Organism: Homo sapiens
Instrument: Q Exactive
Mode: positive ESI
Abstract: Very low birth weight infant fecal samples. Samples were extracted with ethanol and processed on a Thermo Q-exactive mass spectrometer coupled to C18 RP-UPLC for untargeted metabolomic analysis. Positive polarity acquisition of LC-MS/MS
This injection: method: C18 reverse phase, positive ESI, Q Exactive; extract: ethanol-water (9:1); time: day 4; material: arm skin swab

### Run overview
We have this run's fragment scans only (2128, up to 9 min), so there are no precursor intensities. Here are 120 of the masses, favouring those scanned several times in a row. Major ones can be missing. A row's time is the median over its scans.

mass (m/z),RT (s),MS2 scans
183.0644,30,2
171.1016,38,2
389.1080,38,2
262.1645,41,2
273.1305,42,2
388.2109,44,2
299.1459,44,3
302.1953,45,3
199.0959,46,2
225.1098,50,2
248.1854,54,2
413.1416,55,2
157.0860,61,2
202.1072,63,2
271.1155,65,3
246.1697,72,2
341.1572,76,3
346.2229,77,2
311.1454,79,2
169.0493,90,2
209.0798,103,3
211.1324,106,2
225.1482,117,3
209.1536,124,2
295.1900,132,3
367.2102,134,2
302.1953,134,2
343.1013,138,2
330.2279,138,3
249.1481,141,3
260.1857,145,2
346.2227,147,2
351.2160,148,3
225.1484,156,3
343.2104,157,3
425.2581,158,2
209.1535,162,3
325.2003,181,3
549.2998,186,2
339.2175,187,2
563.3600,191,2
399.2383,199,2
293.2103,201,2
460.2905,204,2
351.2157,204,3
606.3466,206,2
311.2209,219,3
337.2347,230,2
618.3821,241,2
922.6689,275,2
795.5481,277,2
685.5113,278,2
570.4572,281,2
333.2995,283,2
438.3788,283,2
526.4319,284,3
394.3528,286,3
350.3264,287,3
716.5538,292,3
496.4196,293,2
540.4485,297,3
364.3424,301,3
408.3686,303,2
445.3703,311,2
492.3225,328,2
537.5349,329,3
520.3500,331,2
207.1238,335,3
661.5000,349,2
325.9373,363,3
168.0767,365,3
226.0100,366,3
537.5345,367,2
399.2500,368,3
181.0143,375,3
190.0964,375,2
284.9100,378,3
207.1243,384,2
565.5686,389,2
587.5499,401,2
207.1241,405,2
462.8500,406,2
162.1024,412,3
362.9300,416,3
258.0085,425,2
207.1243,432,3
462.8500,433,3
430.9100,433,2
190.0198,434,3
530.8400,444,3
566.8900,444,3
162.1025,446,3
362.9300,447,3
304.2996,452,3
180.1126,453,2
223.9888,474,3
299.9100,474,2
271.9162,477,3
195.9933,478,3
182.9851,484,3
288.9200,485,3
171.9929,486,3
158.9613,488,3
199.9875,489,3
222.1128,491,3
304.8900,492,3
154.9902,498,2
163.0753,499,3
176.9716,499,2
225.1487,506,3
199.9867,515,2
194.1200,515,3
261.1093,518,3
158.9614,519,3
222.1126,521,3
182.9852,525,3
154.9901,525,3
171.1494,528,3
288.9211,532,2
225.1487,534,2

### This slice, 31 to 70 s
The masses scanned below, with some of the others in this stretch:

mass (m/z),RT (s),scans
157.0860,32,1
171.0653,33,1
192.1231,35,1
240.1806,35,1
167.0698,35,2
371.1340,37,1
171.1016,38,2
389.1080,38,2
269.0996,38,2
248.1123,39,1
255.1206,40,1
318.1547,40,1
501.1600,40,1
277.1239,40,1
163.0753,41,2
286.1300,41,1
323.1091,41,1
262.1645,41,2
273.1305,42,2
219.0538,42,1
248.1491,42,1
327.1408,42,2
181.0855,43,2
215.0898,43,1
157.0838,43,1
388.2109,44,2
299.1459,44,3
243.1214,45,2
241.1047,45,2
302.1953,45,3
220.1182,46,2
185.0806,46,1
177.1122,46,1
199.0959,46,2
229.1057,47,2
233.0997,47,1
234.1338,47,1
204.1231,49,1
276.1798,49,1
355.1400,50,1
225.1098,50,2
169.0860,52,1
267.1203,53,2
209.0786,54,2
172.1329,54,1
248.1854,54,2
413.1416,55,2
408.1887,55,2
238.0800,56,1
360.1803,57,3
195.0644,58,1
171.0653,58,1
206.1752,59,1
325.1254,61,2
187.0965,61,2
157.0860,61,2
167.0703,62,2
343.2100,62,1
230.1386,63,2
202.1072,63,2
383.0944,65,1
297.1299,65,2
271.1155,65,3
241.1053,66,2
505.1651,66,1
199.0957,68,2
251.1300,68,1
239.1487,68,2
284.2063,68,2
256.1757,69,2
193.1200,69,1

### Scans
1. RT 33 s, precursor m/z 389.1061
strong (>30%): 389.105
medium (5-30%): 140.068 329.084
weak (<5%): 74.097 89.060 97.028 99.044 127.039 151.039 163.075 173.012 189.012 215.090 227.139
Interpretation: Ion C14H22NaO11+, likely [M+Na]+ of C14H22O11; structure open. This ion alone may not settle the call.
Annotated peaks: 389.105 C14H22NaO11+ (precursor) | 329.084 C12H18NaO9+ loss of C2H4O2 | 215.090 C8H16NaO5+ | 163.075 C10H11O2+ | 151.039 C8H7O3+ | 127.039 C6H7O3+ | 99.044 C5H7O2+ | 97.028 C5H5O2+ | 89.060 C4H9O2+

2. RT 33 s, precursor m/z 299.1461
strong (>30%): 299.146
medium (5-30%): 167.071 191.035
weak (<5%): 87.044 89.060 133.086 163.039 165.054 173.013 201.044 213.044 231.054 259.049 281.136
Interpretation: Neutral losses: H2O to 281.136. Small ions: 89.060 C4H9O2+, 87.044 C4H7O2+. Often a marker: 89.060 (polyethylene glycol unit); isomers are possible. No formula scored well. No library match.

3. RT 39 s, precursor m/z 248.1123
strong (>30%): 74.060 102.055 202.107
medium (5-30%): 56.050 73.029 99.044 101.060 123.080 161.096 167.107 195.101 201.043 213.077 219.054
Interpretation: Best ion formula, uncertain: C10H18NO6+. Class: Carboxylic acids and derivatives.
Annotated peaks: 213.077 C10H13O5+ loss of H2O + NH3 | 202.107 C9H16NO4+ loss of CH2O2 | 102.055 C4H8NO2+ | 101.060 C5H9O2+ | 99.044 C5H7O2+ | 74.060 C3H8NO+ | 73.029 C3H5O2+ | 56.050 C3H6N+

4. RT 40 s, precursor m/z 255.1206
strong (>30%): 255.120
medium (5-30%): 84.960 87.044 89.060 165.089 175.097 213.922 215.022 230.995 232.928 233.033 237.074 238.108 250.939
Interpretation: Best ion formula, uncertain: C11H20NaO5+. A better scan would help confirm this.

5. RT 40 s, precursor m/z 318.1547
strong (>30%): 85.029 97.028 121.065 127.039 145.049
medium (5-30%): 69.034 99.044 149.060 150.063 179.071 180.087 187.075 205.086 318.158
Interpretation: Composition C14H24NO7+; not identified further. Class: Organooxygen compounds.
Annotated peaks: 318.158 C14H24NO7+ (precursor) | 205.086 C12H13O3+ | 187.075 C12H11O2+ | 180.087 C6H14NO5+ | 149.060 C9H9O2+ | 145.049 C6H9O4+ | 127.039 C6H7O3+ | 121.065 C8H9O+ | 99.044 C5H7O2+ | 97.028 C5H5O2+ | 85.029 C4H5O2+ | 69.034 C4H5O+

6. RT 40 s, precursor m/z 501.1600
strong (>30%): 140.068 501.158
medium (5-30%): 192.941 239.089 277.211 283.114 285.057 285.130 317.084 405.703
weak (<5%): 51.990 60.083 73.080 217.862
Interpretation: Ion C20H30NaO13+, likely [M+Na]+ of C20H30O13; structure open. A better scan would help confirm this.
Annotated peaks: 501.158 C20H30NaO13+ (precursor) | 317.084 C11H18NaO9+ | 285.130 C12H22NaO6+ | 285.057 C10H14NaO8+ | 283.114 C12H20NaO6+ | 239.089 C10H16NaO5+

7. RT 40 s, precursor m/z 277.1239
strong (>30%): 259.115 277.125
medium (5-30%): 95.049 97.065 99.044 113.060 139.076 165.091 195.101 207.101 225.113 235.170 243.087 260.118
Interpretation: Best ion formula, uncertain: C10H22NaO7+. A better scan would help confirm this.
Annotated peaks: 277.125 C10H22NaO7+ (precursor) | 259.115 C10H20NaO6+ loss of H2O | 139.076 C8H11O2+ | 113.060 C6H9O2+ | 99.044 C5H7O2+ | 97.065 C6H9O+ | 95.049 C6H7O+

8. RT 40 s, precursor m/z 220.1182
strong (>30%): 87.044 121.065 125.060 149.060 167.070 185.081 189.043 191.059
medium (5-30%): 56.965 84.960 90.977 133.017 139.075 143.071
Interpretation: Ion C9H18NO5+, likely [M+NH4]+ of C9H14O5; structure open. A better scan would help confirm this.
Annotated peaks: 185.081 C9H13O4+ loss of H2O + NH3 | 167.070 C9H11O3+ loss of 2 H2O + NH3 | 149.060 C9H9O2+ | 143.071 C7H11O3+ loss of C2H7NO2 | 139.075 C8H11O2+ | 125.060 C7H9O2+ | 121.065 C8H9O+ | 87.044 C4H7O2+

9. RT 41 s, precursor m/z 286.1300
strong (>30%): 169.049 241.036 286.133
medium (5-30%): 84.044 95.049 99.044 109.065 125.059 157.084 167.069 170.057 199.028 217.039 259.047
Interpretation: Best ion formula, uncertain: C13H20NO6+. The call may need more than this one scan.
Annotated peaks: 170.057 C8H10O4+• | 169.049 C8H9O4+ | 125.059 C7H9O2+ | 109.065 C7H9O+ | 99.044 C5H7O2+ | 95.049 C6H7O+ | 84.044 C4H6NO+
Structure candidates for C13H19NO6 [M+H]+, most likely first: NCc1ccccc1OC1OC(CO)C(O)C(O)C1O, p=0.14 | other, p=0.86

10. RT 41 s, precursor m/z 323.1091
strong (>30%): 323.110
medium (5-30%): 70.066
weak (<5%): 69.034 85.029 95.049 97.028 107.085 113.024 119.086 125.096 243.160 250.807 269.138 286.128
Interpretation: Small ions: 119.086 C9H11+, 113.024 C5H5O3+, 107.085 C8H11+, 85.029 C4H5O2+, 70.066 C4H8N+, 69.034 C4H5O+. Often a marker: 70.066 (proline immonium); isomers are possible. Ranked ion formulas (unconfirmed): C11H19N2O9+, score 0.21. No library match.

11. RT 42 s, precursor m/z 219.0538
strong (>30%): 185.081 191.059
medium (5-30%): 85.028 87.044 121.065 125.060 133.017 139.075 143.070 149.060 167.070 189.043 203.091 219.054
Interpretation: Likely calcium adduct ion: CaC7H15O5+. A better scan would help confirm this.

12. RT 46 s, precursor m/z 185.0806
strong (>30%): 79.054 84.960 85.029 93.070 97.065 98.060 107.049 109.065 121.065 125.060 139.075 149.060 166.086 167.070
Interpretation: Appears at about the same time as scan 8, and together they fit one molecule, C9H14O5, as [M+NH4]+ there and [M+H-H2O]+ here. So this ion is probably C9H13O4+.
Annotated peaks: 167.070 C9H11O3+ loss of H2O | 149.060 C9H9O2+ loss of 2 H2O | 139.075 C8H11O2+ loss of CH2O2 | 125.060 C7H9O2+ loss of C2H4O2 | 121.065 C8H9O+ loss of CH2O2 + H2O | 109.065 C7H9O+ loss of C2H4O3 | 107.049 C7H7O+ loss of C2H6O3 | 97.065 C6H9O+ loss of C3H4O3 | 93.070 C7H9+ loss of C2H4O4 | 85.029 C4H5O2+ | 79.054 C6H7+

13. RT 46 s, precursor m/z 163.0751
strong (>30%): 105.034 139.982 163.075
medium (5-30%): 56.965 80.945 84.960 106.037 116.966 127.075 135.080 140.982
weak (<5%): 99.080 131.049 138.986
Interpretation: Composition C10H11O2+; not identified further.
Annotated peaks: 163.075 C10H11O2+ (precursor) | 131.049 C9H7O+ loss of CH4O | 105.034 C7H5O+ loss of C3H6O

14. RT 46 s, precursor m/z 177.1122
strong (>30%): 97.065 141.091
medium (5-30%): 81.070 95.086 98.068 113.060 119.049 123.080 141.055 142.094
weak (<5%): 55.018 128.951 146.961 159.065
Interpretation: Ion C8H17O4+, likely [M+H]+ of C8H16O4; structure open.
Annotated peaks: 141.091 C8H13O2+ loss of 2 H2O | 113.060 C6H9O2+ | 97.065 C6H9O+ | 95.086 C7H11+ | 81.070 C6H9+
Structure candidates for C8H16O4 [M+H]+, most likely first: CC(O)C1(O)CCC(O)OC1C (in silico), p=0.18 | 2,3-Dihydropyrenophorolic acid, CC(O)CCC(O)CCC(=O)O, p=0.04 | other, p=0.78

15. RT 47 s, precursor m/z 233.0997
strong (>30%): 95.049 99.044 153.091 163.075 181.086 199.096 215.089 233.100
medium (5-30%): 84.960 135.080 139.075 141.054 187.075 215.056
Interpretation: Composition C8H18NaO6+; not identified further. A better scan would help confirm this.

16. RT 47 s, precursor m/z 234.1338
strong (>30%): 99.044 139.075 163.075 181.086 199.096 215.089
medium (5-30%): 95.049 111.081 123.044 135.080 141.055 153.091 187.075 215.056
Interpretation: Ion C10H20NO5+, likely [M+NH4]+ of C10H16O5; structure open.
Annotated peaks: 199.096 C10H15O4+ loss of H2O + NH3 | 181.086 C10H13O3+ loss of 2 H2O + NH3 | 163.075 C10H11O2+ | 153.091 C9H13O2+ | 141.055 C7H9O3+ | 139.075 C8H11O2+ | 123.044 C7H7O2+ | 111.081 C7H11O+ | 99.044 C5H7O2+ | 95.049 C6H7O+

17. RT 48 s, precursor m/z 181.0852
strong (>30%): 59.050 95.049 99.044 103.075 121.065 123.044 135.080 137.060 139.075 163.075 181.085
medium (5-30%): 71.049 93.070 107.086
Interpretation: Elutes with scan 16, and together they fit one molecule, C10H16O5, as [M+NH4]+ there and [M+H-2H2O]+ here. So this ion is probably C10H13O3+.
Annotated peaks: 181.085 C10H13O3+ (precursor) | 163.075 C10H11O2+ loss of H2O | 139.075 C8H11O2+ loss of C2H2O | 137.060 C8H9O2+ loss of C2H4O | 123.044 C7H7O2+ loss of C3H6O | 121.065 C8H9O+ loss of C2H4O2 | 107.086 C8H11+ loss of C2H2O3 | 99.044 C5H7O2+ loss of C5H6O | 95.049 C6H7O+ loss of C4H6O2 | 93.070 C7H9+ loss of C3H4O3 | 71.049 C4H7O+ | 59.050 C3H7O+

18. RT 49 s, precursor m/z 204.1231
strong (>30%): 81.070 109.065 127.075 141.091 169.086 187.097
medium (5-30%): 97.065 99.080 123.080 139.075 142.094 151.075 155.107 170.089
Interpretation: Ion C9H18NO4+, likely [M+NH4]+ of C9H14O4; structure open.
Annotated peaks: 187.097 C9H15O4+ loss of NH3 | 169.086 C9H13O3+ loss of H2O + NH3 | 151.075 C9H11O2+ loss of 2 H2O + NH3 | 141.091 C8H13O2+ loss of CH5NO2 | 139.075 C8H11O2+ | 127.075 C7H11O2+ loss of C2H7NO2 | 109.065 C7H9O+ | 99.080 C6H11O+ | 97.065 C6H9O+ | 81.070 C6H9+

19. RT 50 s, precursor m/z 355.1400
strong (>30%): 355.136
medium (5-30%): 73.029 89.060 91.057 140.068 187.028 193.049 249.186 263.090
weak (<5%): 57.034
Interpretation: Small ions: 89.060 C4H9O2+, 73.029 C3H5O2+, 57.034 C3H5O+. Often a marker: 89.060 (polyethylene glycol unit); isomers are possible. No formula scored well. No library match.

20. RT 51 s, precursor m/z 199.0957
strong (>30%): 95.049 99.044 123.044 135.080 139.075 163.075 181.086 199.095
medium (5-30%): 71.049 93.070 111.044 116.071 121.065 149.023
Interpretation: Elutes with scan 16, and together they fit one molecule, C10H16O5, as [M+NH4]+ there and [M+H-H2O]+ here. So this ion is probably C10H15O4+.
Annotated peaks: 199.095 C10H15O4+ (precursor) | 181.086 C10H13O3+ loss of H2O | 163.075 C10H11O2+ loss of 2 H2O | 139.075 C8H11O2+ loss of C2H4O2 | 123.044 C7H7O2+ loss of C3H8O2 | 121.065 C8H9O+ loss of C2H6O3 | 111.044 C6H7O2+ loss of C4H8O2 | 99.044 C5H7O2+ | 95.049 C6H7O+ | 93.070 C7H9+ | 71.049 C4H7O+

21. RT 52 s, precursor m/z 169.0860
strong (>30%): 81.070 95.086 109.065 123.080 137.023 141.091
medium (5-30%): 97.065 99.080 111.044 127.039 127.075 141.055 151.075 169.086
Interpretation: Elutes with scan 18, and the two masses fit one molecule, C9H14O4, as [M+NH4]+ there and [M+H-H2O]+ here. That would make the ion C9H13O3+.
Annotated peaks: 169.086 C9H13O3+ (precursor) | 151.075 C9H11O2+ loss of H2O | 141.091 C8H13O2+ loss of CO | 141.055 C7H9O3+ loss of C2H4 | 127.075 C7H11O2+ loss of C2H2O | 127.039 C6H7O3+ loss of C3H6 | 111.044 C6H7O2+ loss of C3H6O | 109.065 C7H9O+ loss of C2H4O2 | 99.080 C6H11O+ loss of C3H2O2 | 97.065 C6H9O+ loss of C3H4O2 | 95.086 C7H11+ loss of C2H2O3 | 81.070 C6H9+ loss of C3H4O3

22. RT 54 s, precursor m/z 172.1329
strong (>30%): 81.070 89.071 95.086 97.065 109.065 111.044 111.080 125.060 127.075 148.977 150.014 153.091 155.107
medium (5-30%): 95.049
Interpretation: Ion C9H18NO2+, likely [M+NH4]+ of C9H14O2; structure open.
Annotated peaks: 155.107 C9H15O2+ loss of NH3 | 127.075 C7H11O2+ loss of C2H7N | 111.080 C7H11O+ loss of C2H7NO | 109.065 C7H9O+ | 97.065 C6H9O+ loss of C3H9NO | 95.086 C7H11+ loss of C2H7NO2 | 95.049 C6H7O+ | 81.070 C6H9+ loss of C3H9NO2

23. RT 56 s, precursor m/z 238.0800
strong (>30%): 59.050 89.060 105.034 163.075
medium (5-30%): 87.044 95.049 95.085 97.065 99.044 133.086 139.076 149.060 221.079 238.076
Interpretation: Formula only (level 4): ion C8H11F3N3O2+; adduct uncertain.
Annotated peaks: 105.034 C7H5O+ | 99.044 C5H7O2+ | 97.065 C6H9O+ | 95.085 C7H11+ | 95.049 C6H7O+ | 87.044 C4H7O2+ | 59.050 C3H7O+

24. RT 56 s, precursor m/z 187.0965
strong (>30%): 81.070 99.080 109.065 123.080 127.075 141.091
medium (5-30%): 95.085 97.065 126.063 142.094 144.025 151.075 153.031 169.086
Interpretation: Composition C9H15O4+; not identified further.
Annotated peaks: 169.086 C9H13O3+ loss of H2O | 151.075 C9H11O2+ loss of 2 H2O | 141.091 C8H13O2+ loss of CH2O2 | 127.075 C7H11O2+ loss of C2H4O2 | 109.065 C7H9O+ loss of C2H6O3 | 99.080 C6H11O+ loss of C3H4O3 | 97.065 C6H9O+ loss of C3H6O3 | 95.085 C7H11+ loss of C2H4O4 | 81.070 C6H9+

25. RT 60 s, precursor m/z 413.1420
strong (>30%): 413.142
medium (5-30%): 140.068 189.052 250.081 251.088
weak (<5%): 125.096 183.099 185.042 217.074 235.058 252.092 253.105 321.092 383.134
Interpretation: Ion C17H26NaO10+, likely [M+Na]+ of C17H26O10; structure open.
Annotated peaks: 413.142 C17H26NaO10+ (precursor) | 253.105 C11H18NaO5+ | 251.088 C11H16NaO5+ | 250.081 C11H15NaO5+• | 235.058 C10H12NaO5+ | 189.052 C9H10NaO3+ | 185.042 C6H10NaO5+ | 183.099 C8H16NaO3+
Structure candidates for C17H26O10 [M+Na]+, most likely first: COc1cc(CC(O)CO)cc(OC)c1OC1OC(CO)C(O)C(O)C1O, p=0.48 | other, p=0.52

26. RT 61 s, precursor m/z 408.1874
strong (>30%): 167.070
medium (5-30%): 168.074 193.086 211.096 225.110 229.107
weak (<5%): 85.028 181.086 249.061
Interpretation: Elutes with scan 25, and together they fit one molecule, C17H26O10, as [M+Na]+ there and [M+NH4]+ here. [M+NH4]+ of C17H26O10; a weak lead is COc1cc(CC(O)CO)cc(OC)c1OC1OC(CO)C(O)C(O)C1O or something close to it.
Annotated peaks: 229.107 C11H17O5+ | 211.096 C11H15O4+ | 193.086 C11H13O3+ | 167.070 C9H11O3+

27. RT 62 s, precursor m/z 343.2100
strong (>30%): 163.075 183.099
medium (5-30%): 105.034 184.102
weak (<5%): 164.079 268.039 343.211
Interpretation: Composition C16H32NaO6+; not identified further.
Annotated peaks: 343.211 C16H32NaO6+ (precursor) | 183.099 C8H16NaO3+ | 163.075 C10H11O2+ | 105.034 C7H5O+

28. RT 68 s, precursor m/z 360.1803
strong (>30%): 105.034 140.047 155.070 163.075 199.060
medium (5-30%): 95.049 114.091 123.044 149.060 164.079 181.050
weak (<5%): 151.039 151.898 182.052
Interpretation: Best ion formula, uncertain: C20H26NO5+.
Annotated peaks: 199.060 C9H11O5+ | 181.050 C9H9O4+ | 163.075 C10H11O2+ | 155.070 C8H11O3+ | 149.060 C9H9O2+ | 140.047 C7H8O3+• | 123.044 C7H7O2+ | 105.034 C7H5O+ | 95.049 C6H7O+

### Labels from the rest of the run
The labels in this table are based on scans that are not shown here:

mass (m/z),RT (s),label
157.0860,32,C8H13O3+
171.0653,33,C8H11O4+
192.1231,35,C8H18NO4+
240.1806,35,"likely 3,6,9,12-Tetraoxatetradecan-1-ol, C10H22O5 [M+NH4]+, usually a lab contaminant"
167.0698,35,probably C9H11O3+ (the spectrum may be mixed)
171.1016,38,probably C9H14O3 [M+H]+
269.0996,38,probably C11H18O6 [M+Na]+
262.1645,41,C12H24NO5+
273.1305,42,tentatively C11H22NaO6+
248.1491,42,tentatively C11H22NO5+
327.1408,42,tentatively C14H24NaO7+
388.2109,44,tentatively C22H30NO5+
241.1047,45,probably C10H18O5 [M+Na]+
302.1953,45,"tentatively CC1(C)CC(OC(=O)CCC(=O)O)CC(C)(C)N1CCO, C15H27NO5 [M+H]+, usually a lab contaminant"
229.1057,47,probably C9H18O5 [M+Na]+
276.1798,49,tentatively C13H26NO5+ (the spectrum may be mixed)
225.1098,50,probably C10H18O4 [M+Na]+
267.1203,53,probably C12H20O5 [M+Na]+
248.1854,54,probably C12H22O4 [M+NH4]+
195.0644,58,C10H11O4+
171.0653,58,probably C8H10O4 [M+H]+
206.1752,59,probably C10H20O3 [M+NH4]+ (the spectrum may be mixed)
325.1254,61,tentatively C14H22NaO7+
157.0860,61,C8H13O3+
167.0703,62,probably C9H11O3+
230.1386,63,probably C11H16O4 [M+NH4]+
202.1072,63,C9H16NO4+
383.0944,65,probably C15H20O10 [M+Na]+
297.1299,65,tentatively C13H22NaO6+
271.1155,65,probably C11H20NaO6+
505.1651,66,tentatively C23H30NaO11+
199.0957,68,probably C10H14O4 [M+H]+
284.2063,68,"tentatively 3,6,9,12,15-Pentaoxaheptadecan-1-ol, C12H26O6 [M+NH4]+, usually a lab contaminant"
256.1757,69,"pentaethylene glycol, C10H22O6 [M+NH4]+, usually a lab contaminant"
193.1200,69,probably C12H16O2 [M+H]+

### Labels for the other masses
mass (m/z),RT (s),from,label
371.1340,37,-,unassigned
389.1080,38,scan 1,probably C14H22O11 [M+Na]+
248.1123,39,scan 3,tentatively C10H18NO6+
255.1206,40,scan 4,tentatively C11H20NaO5+
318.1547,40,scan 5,C14H24NO7+
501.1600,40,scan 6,probably C20H30O13 [M+Na]+
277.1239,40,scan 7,tentatively C10H22NaO7+
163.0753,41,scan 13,C10H11O2+
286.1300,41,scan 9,tentatively C13H20NO6+
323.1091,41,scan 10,unassigned
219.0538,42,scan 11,probably a calcium adduct ion
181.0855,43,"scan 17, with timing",probably [M+H-H2O]+ of the molecule that gives 199.0959 (C10H14O4)
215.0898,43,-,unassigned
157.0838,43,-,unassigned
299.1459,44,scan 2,unassigned
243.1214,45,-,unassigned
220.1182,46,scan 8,probably C9H14O5 [M+NH4]+
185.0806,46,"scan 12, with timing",probably [M+H-H2O]+ of the molecule that gives 220.1182 (C9H14O5)
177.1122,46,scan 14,probably C8H16O4 [M+H]+
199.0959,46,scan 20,probably C10H14O4 [M+H]+
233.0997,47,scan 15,probably C8H18NaO6+
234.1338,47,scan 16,probably C10H16O5 [M+NH4]+
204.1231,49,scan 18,probably C9H14O4 [M+NH4]+
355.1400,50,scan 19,unassigned
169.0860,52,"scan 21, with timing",probably [M+H-H2O]+ of the molecule that gives 204.1231 (C9H14O4)
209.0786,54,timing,probably [M+Na]+ of the molecule that gives 204.1231 (C9H14O4)
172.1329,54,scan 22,probably C9H14O2 [M+NH4]+
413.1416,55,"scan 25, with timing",probably [M+Na]+ of the molecule that gives 408.1887 (tentatively COc1cc(CC(O)CO)cc(OC)c1OC1OC(CO)C(O)C(O)C1O or an isomer)
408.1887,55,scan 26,"tentatively COc1cc(CC(O)CO)cc(OC)c1OC1OC(CO)C(O)C(O)C1O or an isomer, C17H26O10 [M+NH4]+"
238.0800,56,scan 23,C8H11F3N3O2+
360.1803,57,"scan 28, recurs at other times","tentatively C20H26NO5+ (perhaps background, or a peak's tail)"
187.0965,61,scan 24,C9H15O4+
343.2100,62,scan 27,C16H32NaO6+
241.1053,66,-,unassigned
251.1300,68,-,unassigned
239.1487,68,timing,"probably [M+H]+ of the molecule that gives 256.1757 (pentaethylene glycol), usually a lab contaminant"

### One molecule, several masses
- At 46 s, 2 masses probably come from one molecule, C9H14O5: 220.1182 [M+NH4]+ and 185.0806 [M+H-H2O]+.
- At 46 s, 2 masses probably come from one molecule, C10H14O4: 199.0959 [M+H]+ and 181.0855 [M+H-H2O]+.
- At 49 s, 3 masses probably come from one molecule, C9H14O4: 204.1231 [M+NH4]+, 209.0786 [M+Na]+ and 169.0860 [M+H-H2O]+.
- At 55 s, 2 masses probably come from one molecule, tentatively COc1cc(CC(O)CO)cc(OC)c1OC1OC(CO)C(O)C(O)C1O or an isomer (C17H26O10): 408.1887 [M+NH4]+ and 413.1416 [M+Na]+.
- At 69 s, 2 masses probably come from one molecule, pentaethylene glycol (C10H22O6), usually a lab contaminant: 256.1757 [M+NH4]+ and 239.1487 [M+H]+.